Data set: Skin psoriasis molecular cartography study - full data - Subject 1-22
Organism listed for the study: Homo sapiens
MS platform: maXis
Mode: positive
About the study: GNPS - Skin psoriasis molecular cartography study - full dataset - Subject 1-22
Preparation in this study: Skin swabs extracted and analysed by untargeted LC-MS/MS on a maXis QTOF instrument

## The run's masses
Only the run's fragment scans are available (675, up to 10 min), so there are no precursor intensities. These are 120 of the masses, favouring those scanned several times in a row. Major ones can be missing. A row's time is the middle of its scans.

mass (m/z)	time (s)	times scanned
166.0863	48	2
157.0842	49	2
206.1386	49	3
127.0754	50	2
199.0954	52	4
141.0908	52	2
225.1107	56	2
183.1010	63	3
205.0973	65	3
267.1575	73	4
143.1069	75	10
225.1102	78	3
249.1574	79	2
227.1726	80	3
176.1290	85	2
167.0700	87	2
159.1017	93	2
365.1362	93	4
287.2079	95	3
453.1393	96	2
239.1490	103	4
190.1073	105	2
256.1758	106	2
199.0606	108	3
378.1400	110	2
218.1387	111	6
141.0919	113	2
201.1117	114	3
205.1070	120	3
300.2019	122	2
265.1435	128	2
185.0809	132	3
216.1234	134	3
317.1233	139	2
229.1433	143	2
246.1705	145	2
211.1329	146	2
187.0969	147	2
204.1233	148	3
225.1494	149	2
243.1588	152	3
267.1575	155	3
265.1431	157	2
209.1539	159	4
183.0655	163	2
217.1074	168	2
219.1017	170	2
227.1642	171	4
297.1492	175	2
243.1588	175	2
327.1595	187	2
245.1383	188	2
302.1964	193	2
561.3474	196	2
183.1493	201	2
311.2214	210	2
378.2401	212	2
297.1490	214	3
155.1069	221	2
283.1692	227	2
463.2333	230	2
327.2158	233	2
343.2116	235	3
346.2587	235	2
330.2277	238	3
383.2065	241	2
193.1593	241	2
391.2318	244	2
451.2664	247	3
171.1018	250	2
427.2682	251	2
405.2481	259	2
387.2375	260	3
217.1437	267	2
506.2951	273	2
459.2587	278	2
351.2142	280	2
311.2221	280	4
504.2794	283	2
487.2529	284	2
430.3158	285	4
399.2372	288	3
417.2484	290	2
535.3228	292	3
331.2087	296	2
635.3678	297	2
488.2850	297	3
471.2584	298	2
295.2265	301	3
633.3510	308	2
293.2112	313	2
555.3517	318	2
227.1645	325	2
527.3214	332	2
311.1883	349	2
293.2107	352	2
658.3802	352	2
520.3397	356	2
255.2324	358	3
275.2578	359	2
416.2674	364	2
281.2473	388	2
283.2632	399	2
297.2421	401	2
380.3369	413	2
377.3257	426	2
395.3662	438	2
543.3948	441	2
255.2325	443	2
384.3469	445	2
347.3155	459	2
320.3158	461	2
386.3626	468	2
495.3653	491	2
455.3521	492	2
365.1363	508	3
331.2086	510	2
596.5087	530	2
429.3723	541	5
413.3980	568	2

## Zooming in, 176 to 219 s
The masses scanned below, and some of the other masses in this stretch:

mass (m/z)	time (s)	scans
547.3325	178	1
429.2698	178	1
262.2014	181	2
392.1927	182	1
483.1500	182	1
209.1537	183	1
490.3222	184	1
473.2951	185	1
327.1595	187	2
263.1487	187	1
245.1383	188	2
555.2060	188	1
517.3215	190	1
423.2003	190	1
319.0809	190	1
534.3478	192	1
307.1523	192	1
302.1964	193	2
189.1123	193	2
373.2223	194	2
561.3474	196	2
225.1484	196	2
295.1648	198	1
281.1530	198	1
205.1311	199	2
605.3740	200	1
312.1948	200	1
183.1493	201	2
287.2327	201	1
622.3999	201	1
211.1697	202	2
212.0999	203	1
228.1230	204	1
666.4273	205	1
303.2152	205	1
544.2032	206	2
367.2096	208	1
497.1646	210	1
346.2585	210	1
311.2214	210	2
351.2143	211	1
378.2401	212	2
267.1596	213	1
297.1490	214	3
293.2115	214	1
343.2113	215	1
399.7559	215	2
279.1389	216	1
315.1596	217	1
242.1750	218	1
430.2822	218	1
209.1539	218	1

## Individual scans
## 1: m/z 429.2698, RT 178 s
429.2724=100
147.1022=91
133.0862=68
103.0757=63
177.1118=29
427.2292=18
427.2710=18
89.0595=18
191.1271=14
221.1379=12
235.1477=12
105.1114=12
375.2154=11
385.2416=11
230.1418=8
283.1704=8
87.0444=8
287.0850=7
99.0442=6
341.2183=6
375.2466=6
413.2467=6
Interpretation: The ion is C19H41O10+.
Annotated peaks:
- 429.2724 C19H41O10+ (precursor)
- 385.2416 C17H37O9+
- 341.2183 C15H33O8+
- 235.1477 C18H19+
- 221.1379 C10H21O5+
- 191.1271 C9H19O4+
- 177.1118 C8H17O4+
- 147.1022 C7H15O3+
- 133.0862 C6H13O3+
- 103.0757 C5H11O2+
- 99.0442 C5H7O2+
- 89.0595 C4H9O2+
- 87.0444 C4H7O2+

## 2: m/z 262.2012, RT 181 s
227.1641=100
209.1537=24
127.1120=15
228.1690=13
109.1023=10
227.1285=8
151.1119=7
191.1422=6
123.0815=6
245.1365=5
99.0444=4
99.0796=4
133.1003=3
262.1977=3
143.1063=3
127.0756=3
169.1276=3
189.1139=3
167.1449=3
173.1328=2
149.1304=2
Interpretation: Likely formula C13H24O4 ([M+NH4]+, ion C13H28NO4+).
Annotated peaks:
- 227.1641 C13H23O3+
- 209.1537 C13H21O2+
- 191.1422 C13H19O+
- 151.1119 C10H15O+
- 127.1120 C8H15O+
- 123.0815 C8H11O+
- 109.1023 C8H13+

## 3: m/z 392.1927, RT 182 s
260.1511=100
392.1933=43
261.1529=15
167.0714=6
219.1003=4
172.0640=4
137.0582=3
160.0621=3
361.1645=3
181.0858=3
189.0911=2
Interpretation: Likely formula C18H25N5O5 ([M+H]+, ion C18H26N5O5+). Class: Purine nucleosides.
Ranked candidates for C18H25N5O5 [M+H]+:
- CCCCCC(O)c1cnc2c3ncn(C4OC(CO)C(O)C4O)c3ncn12 (in silico): 0.19
- CCCCCC(O)C#Cc1nc(N)c2ncn(C3OC(CO)C(O)C3O)c2n1: 0.12
- none of these: 0.69
Annotated peaks:
- 392.1933 C18H26N5O5+ (precursor)
- 260.1511 C13H18N5O+
- 167.0714 C9H11O3+

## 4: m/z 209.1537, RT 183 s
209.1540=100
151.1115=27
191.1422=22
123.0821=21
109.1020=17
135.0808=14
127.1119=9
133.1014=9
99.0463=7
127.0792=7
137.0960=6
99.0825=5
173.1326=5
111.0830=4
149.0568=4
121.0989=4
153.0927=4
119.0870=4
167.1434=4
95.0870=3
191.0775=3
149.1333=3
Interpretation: Appears at about the same time as scan 2, and together they fit one molecule, C13H24O4, as [M+NH4]+ there and [M+H-2H2O]+ here. So this ion is probably C13H21O2+.
Ranked candidates for C13H20O2 [M+H]+:
- CC(=O)C=CC12OC1(C)CCCC2(C)C: 0.09
- 3,3,5-trimethyl-4-[(E)-3-oxobut-1-enyl]cyclohexan-1-one, CC(=O)C=CC1C(C)CC(=O)CC1(C)C: 0.03
- none of these: 0.88
Annotated peaks:
- 209.1540 C13H21O2+ (precursor)
- 191.1422 C13H19O+
- 173.1326 C13H17+
- 167.1434 C11H19O+
- 153.0927 C9H13O2+
- 151.1115 C10H15O+
- 149.1333 C11H17+
- 137.0960 C9H13O+
- 135.0808 C9H11O+
- 133.1014 C10H13+
- 127.1119 C8H15O+
- 119.0870 C9H11+
- 109.1020 C8H13+
- 95.0870 C7H11+

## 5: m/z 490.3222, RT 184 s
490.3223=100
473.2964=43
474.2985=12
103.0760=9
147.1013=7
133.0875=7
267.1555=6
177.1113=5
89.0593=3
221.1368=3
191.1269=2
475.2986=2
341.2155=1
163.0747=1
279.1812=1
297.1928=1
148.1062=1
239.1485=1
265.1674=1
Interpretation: Tentatively COCCOCCOCCOCCOCCOCCOCCOCCOCCOCCO (C21H44O11, [M+NH4]+). Class: Organooxygen compounds.
Ranked candidates for C21H44O11 [M+NH4]+:
- COCCOCCOCCOCCOCCOCCOCCOCCOCCOCCO: 0.64
- none of these: 0.36
Annotated peaks:
- 490.3223 C21H48NO11+ (precursor)
- 473.2964 C21H45O11+
- 191.1269 C9H19O4+
- 177.1113 C8H17O4+
- 147.1013 C7H15O3+
- 133.0875 C6H13O3+
- 103.0760 C5H11O2+
- 89.0593 C4H9O2+

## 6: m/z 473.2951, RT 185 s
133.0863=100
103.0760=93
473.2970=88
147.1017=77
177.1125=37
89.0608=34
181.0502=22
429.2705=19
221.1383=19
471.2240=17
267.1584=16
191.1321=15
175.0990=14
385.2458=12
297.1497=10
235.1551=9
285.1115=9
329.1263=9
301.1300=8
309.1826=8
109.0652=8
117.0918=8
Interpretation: Appears at about the same time as scan 5, and the two masses fit one molecule, C21H44O11, as [M+NH4]+ there and [M+H]+ here. So this ion is probably C21H45O11+.
Ranked candidates for C21H44O11 [M+H]+:
- COCCOCCOCCOCCOCCOCCOCCOCCOCCOCCO: 0.48
- CC(CO)OCCOCCOCCOCCOCCOCCOCCOCCOCCO (in silico): 0.03
- none of these: 0.49
Annotated peaks:
- 473.2970 C21H45O11+ (precursor)
- 429.2705 C19H41O10+
- 385.2458 C17H37O9+
- 235.1551 C11H23O5+
- 221.1383 C10H21O5+
- 181.0502 C9H9O4+
- 177.1125 C8H17O4+
- 147.1017 C7H15O3+
- 133.0863 C6H13O3+
- 117.0918 C6H13O2+
- 109.0652 C7H9O+
- 103.0760 C5H11O2+
- 89.0608 C4H9O2+

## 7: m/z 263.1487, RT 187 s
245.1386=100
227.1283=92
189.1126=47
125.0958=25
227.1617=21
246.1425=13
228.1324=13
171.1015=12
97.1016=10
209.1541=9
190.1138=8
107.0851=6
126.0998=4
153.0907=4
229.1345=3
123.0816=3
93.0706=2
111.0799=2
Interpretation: The ion is C12H23O6+. Class: Hydroxy acids and derivatives.
Annotated peaks:
- 245.1386 C12H21O5+
- 227.1283 C12H19O4+
- 189.1126 C9H17O4+
- 171.1015 C9H15O3+
- 125.0958 C8H13O+
- 107.0851 C8H11+
- 97.1016 C7H13+

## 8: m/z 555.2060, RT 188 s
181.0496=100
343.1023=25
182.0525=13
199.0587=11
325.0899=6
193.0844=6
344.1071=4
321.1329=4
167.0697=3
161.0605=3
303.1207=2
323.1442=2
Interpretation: Likely formula C26H34O13 ([M+H]+, ion C26H35O13+). Class: Tannins.
Ranked candidates for C26H34O13 [M+H]+:
- COc1cc(C(=O)OCC2OC(Oc3c(OC)cc(CCCO)cc3OC)C(O)C(O)C2O)cc(OC)c1O (in silico): 0.12
- none of these: 0.88
Annotated peaks:
- 343.1023 C15H19O9+
- 181.0496 C9H9O4+

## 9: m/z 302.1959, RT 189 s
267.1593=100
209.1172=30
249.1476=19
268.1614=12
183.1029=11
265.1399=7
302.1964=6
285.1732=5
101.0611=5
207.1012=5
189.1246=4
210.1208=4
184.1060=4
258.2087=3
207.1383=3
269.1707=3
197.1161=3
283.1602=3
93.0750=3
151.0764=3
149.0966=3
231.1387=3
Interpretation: Likely formula C15H24O5 ([M+NH4]+, ion C15H28NO5+).
Annotated peaks:
- 302.1964 C15H28NO5+ (precursor)
- 267.1593 C15H23O4+
- 249.1476 C15H21O3+
- 209.1172 C12H17O3+
- 207.1012 C12H15O3+
- 183.1029 C10H15O3+
- 101.0611 C5H9O2+

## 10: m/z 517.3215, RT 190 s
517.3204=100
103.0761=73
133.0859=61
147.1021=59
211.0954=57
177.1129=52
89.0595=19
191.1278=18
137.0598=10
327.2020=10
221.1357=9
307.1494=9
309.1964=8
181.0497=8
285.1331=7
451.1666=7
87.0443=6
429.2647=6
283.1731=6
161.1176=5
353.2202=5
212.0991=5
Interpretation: Likely formula C23H48O12 ([M+H]+, ion C23H49O12+). Class: Organooxygen compounds.
Ranked candidates for C23H48O12 [M+H]+:
- COCCOCCOCCOCCOCCOCCOCCOCCOCCOCCOCCO: 0.52
- CC(O)COCCOCCOCCOCCOCCOCCOCCOCCOCCOCCO: 0.04
- none of these: 0.44
Annotated peaks:
- 517.3204 C23H49O12+ (precursor)
- 353.2202 C16H33O8+
- 327.2020 C14H31O8+
- 191.1278 C9H19O4+
- 181.0497 C9H9O4+
- 177.1129 C8H17O4+
- 161.1176 C8H17O3+
- 147.1021 C7H15O3+
- 137.0598 C8H9O2+
- 133.0859 C6H13O3+
- 103.0761 C5H11O2+
- 89.0595 C4H9O2+
- 87.0443 C4H7O2+

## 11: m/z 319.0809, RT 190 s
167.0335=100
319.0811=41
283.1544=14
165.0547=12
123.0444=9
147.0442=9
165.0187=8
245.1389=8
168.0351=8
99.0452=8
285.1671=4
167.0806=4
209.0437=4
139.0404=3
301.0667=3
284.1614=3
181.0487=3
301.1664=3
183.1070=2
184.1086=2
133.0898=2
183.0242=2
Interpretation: Likely formula C16H14O7 ([M+H]+, ion C16H15O7+). Class: Flavonoids.
Ranked candidates for C16H14O7 [M+H]+:
- O=Cc1c(O)cc(O)c2c1OC(c1ccc(O)c(O)c1)C(O)C2: 0.09
- O=Cc1c(O)cc2c(c1O)CC(O)C(c1ccc(O)c(O)c1)O2: 0.08
- none of these: 0.83
Annotated peaks:
- 319.0811 C16H15O7+ (precursor)
- 167.0335 C8H7O4+
- 165.0547 C9H9O3+
- 165.0187 C8H5O4+
- 147.0442 C9H7O2+
- 123.0444 C7H7O2+
- 99.0452 C5H7O2+

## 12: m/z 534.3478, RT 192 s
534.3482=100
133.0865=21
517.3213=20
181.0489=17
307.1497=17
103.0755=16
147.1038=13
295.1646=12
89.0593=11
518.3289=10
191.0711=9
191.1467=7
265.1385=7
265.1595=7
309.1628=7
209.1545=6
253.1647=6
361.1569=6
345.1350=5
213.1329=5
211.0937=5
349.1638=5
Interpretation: Appears at about the same time as scan 10, and the two masses fit one molecule, C23H48O12, as [M+H]+ there and [M+NH4]+ here. So this ion is probably C23H52NO12+.
Annotated peaks:
- 534.3482 C23H52NO12+ (precursor)
- 517.3213 C23H49O12+
- 265.1595 C19H21O+
- 253.1647 C11H25O6+
- 209.1545 C13H21O2+
- 191.0711 C11H11O3+
- 181.0489 C9H9O4+
- 133.0865 C6H13O3+
- 103.0755 C5H11O2+
- 89.0593 C4H9O2+

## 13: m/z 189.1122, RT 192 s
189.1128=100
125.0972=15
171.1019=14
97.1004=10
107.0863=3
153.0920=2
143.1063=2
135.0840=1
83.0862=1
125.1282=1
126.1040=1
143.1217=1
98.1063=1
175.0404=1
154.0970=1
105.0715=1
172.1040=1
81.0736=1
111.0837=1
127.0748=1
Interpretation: [M+H]+ of Azelaic acid (C9H16O4); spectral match. O=C(O)CCCCCCCC(=O)O In shorthand, FA 9:1;O2. Regioisomers cannot be ruled out by MS2. Class: Fatty Acyls.
Annotated peaks:
- 189.1128 C9H17O4+ (precursor)
- 171.1019 C9H15O3+
- 153.0920 C9H13O2+
- 143.1063 C8H15O2+
- 125.0972 C8H13O+
- 107.0863 C8H11+
- 97.1004 C7H13+
- 83.0862 C6H11+

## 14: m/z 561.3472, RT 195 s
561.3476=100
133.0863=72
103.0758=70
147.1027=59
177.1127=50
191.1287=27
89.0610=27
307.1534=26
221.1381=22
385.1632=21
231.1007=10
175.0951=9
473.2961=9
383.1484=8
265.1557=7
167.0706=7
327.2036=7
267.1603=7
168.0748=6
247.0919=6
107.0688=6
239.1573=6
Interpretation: Likely formula C25H52O13 ([M+H]+, ion C25H53O13+). Class: Organooxygen compounds.
Annotated peaks:
- 561.3476 C25H53O13+ (precursor)
- 473.2961 C21H45O11+
- 327.2036 C14H31O8+
- 307.1534 C17H23O5+
- 267.1603 C15H23O4+
- 231.1007 C14H15O3+
- 221.1381 C10H21O5+
- 191.1287 C9H19O4+
- 177.1127 C8H17O4+
- 167.0706 C9H11O3+
- 147.1027 C7H15O3+
- 133.0863 C6H13O3+
- 103.0758 C5H11O2+
- 89.0610 C4H9O2+

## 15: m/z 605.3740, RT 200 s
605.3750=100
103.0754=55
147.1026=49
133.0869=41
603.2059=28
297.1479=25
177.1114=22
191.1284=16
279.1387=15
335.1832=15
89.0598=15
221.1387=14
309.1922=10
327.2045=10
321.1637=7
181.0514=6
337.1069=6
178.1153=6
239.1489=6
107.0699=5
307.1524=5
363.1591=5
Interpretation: Ion formula probably C27H57O14+.
Ranked candidates for C27H56O14 [M+H]+:
- COCCOCCOCCOCCOCCOCCOCCOCCOCCOCCOCCOCCOCCO: 0.37
- none of these: 0.63
Annotated peaks:
- 605.3750 C27H57O14+ (precursor)
- 327.2045 C14H31O8+
- 309.1922 C14H29O7+
- 297.1479 C19H21O3+
- 279.1387 C19H19O2+
- 239.1489 C10H23O6+
- 221.1387 C10H21O5+
- 191.1284 C9H19O4+
- 181.0514 C9H9O4+
- 177.1114 C8H17O4+
- 147.1026 C7H15O3+
- 133.0869 C6H13O3+
- 107.0699 C4H11O3+
- 103.0754 C5H11O2+
- 89.0598 C4H9O2+

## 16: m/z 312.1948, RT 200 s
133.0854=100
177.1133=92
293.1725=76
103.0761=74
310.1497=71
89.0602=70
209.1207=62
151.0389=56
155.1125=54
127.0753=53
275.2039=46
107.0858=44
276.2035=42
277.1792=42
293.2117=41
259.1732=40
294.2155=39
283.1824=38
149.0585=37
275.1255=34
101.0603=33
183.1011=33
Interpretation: Fragments with one fitting formula: 107.0858 C8H11+, 89.0602 C4H9O2+. Possible markers: 89.0602 (polyethylene glycol unit). No formula scored well. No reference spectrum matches.

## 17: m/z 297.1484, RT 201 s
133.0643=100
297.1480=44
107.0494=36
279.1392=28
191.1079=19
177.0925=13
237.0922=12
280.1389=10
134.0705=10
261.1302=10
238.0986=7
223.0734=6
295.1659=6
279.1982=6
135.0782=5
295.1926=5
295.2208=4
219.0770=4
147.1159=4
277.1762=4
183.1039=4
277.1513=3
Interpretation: The ion is C19H21O3+.
Annotated peaks:
- 297.1480 C19H21O3+ (precursor)
- 279.1392 C19H19O2+
- 237.0922 C16H13O2+
- 191.1079 C12H15O2+
- 177.0925 C11H13O2+
- 133.0643 C9H9O+
- 107.0494 C7H7O+

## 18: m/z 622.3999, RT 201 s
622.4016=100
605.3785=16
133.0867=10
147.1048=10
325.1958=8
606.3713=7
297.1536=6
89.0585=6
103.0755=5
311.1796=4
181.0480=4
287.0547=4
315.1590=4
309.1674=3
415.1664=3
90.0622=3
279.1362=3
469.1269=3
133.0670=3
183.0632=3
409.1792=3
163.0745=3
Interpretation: Ion formula probably C27H60NO14+.

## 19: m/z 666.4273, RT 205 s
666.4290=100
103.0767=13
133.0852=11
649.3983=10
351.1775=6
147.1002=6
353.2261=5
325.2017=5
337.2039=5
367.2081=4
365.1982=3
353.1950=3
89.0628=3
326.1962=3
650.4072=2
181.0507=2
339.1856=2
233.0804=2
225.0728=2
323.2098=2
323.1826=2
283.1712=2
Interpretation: Ion formula probably C29H64NO15+.
Annotated peaks:
- 666.4290 C29H64NO15+ (precursor)
- 649.3983 C29H61O15+
- 365.1982 C20H29O6+
- 353.2261 C27H29+
- 353.1950 C19H29O6+
- 339.1856 C21H25NO3+•
- 326.1962 C17H28NO5+
- 325.2017 C18H29O5+
- 323.1826 C25H23+
- 283.1712 C19H23O2+
- 233.0804 C13H13O4+
- 181.0507 C9H9O4+
- 133.0852 C6H13O3+
- 103.0767 C5H11O2+

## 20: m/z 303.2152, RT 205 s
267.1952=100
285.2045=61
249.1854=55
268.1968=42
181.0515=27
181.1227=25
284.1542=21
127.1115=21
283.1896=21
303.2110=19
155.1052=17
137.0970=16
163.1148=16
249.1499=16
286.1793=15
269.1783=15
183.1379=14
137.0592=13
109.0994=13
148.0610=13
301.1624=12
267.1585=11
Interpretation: Ion formula probably C16H31O5+.

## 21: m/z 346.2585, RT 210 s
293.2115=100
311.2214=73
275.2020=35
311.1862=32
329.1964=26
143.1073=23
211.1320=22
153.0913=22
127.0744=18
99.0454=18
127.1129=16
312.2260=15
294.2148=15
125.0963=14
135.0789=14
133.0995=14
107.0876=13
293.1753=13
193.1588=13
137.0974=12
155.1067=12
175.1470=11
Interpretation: The ion is C18H36NO5+.
Annotated peaks:
- 311.2214 C18H31O4+
- 293.2115 C18H29O3+
- 275.2020 C18H27O2+
- 155.1067 C9H15O2+
- 153.0913 C9H13O2+
- 143.1073 C8H15O2+
- 137.0974 C9H13O+
- 127.1129 C8H15O+
- 125.0963 C8H13O+
- 99.0454 C5H7O2+

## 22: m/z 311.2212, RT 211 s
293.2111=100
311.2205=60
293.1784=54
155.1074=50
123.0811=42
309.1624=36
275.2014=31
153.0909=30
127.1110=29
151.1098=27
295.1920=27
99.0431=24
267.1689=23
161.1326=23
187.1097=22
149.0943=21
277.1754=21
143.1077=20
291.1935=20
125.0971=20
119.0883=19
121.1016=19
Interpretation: The ion is C18H31O4+.
Annotated peaks:
- 311.2205 C18H31O4+ (precursor)
- 295.1920 C17H27O4+
- 293.2111 C18H29O3+
- 275.2014 C18H27O2+
- 161.1326 C12H17+
- 155.1074 C9H15O2+
- 153.0909 C9H13O2+
- 143.1077 C8H15O2+
- 127.1110 C8H15O+
- 125.0971 C8H13O+
- 123.0811 C8H11O+
- 121.1016 C9H13+
- 99.0431 C5H7O2+

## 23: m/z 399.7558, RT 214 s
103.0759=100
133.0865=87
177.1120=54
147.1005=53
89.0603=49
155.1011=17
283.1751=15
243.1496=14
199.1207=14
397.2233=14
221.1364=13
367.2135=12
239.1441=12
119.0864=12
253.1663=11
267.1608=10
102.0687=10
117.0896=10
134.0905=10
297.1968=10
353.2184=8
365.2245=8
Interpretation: Fragments with one fitting formula: 119.0864 C9H11+, 89.0603 C4H9O2+. Possible markers: 89.0603 (polyethylene glycol unit). No formula scored well. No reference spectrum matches.

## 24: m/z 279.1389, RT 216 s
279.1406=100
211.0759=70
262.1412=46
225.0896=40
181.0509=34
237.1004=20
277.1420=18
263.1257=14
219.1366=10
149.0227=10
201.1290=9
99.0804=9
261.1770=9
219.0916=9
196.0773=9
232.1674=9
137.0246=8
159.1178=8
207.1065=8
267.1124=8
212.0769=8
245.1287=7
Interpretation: Ion formula probably C19H19O2+. A better scan would help confirm this.

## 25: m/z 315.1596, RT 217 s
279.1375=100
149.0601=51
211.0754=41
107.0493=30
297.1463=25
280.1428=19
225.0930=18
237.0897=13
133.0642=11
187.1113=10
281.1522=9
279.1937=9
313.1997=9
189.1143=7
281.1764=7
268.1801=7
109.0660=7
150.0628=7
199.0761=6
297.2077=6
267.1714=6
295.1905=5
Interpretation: The ion is C19H23O4+.
Annotated peaks:
- 279.1375 C19H19O2+
- 225.0930 C15H13O2+
- 211.0754 C14H11O2+
- 199.0761 C13H11O2+
- 187.1113 C13H15O+
- 149.0601 C9H9O2+
- 133.0642 C9H9O+
- 109.0660 C7H9O+
- 107.0493 C7H7O+

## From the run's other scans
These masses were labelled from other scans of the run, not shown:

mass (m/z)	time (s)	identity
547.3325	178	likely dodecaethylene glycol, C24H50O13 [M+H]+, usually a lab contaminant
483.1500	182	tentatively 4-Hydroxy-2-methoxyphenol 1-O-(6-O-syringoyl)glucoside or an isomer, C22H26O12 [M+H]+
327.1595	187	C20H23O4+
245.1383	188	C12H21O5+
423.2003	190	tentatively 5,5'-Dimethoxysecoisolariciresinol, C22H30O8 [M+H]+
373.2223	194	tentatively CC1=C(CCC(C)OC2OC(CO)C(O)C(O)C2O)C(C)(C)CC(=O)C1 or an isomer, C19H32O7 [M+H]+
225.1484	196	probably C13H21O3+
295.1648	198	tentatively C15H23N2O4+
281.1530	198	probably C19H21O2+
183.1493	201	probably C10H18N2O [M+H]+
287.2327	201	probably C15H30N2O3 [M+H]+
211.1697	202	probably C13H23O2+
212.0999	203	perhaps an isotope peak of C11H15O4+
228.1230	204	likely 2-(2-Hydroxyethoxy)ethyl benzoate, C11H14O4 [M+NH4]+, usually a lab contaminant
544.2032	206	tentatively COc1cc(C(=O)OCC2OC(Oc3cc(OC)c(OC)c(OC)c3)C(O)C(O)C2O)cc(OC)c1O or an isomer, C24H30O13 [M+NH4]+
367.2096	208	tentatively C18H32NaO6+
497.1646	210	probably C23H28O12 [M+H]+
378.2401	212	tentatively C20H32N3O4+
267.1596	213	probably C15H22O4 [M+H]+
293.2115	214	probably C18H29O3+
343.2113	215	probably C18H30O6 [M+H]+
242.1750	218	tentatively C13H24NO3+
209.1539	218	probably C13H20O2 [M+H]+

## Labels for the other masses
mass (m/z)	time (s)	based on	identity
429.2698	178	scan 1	C19H41O10+, in a PEG-type series, so probably a contaminant
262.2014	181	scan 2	probably C13H24O4 [M+NH4]+
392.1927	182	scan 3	probably C18H25N5O5 [M+H]+
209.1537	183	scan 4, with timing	probably [M+H-2H2O]+ of the molecule that gives 262.2014 (C13H24O4)
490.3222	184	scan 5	tentatively COCCOCCOCCOCCOCCOCCOCCOCCOCCOCCO, C21H44O11 [M+NH4]+, usually a lab contaminant
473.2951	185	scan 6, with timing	probably [M+H]+ of the molecule that gives 490.3222 (tentatively COCCOCCOCCOCCOCCOCCOCCOCCOCCOCCO), usually a lab contaminant
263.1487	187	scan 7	C12H23O6+
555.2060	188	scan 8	probably C26H34O13 [M+H]+
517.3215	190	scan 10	probably C23H48O12 [M+H]+, in a PEG-type series, so probably a contaminant
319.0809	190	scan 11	probably C16H14O7 [M+H]+
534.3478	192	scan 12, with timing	probably [M+NH4]+ of the molecule that gives 517.3215 (C23H48O12), in a PEG-type series, so probably a contaminant
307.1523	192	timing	probably [M+Na]+ of the molecule that gives 302.1964 (C15H24O5)
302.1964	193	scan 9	probably C15H24O5 [M+NH4]+
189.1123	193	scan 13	putatively Azelaic acid, C9H16O4 [M+H]+
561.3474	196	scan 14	probably C25H52O13 [M+H]+, in a PEG-type series, so probably a contaminant
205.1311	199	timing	probably [M+Na]+ of the molecule that gives 183.1493 (C10H18N2O)
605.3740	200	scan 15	tentatively C27H57O14+, in a PEG-type series, so probably a contaminant
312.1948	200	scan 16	unknown
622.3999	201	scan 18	tentatively C27H60NO14+
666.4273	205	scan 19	tentatively C29H64NO15+
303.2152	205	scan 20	tentatively C16H31O5+
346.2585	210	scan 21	C18H36NO5+
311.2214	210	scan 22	C18H31O4+
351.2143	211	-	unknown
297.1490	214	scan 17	C19H21O3+
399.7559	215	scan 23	unknown
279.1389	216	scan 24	tentatively C19H19O2+
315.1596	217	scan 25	C19H23O4+
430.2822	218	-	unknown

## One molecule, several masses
- At 181 s, 2 masses probably come from one molecule, C13H24O4: 262.2014 [M+NH4]+ and 209.1537 [M+H-2H2O]+.
- At 184 s, 2 masses probably come from one molecule, tentatively COCCOCCOCCOCCOCCOCCOCCOCCOCCOCCO (C21H44O11), usually a lab contaminant: 490.3222 [M+NH4]+ and 473.2951 [M+H]+.
- At 190 s, 2 masses probably come from one molecule, C23H48O12, in a PEG-type series, so probably a contaminant: 517.3215 [M+H]+ and 534.3478 [M+NH4]+.
- At 193 s, 2 masses probably come from one molecule, C15H24O5: 302.1964 [M+NH4]+ and 307.1523 [M+Na]+.
- At 201 s, 2 masses probably come from one molecule, C10H18N2O: 183.1493 [M+H]+ and 205.1311 [M+Na]+.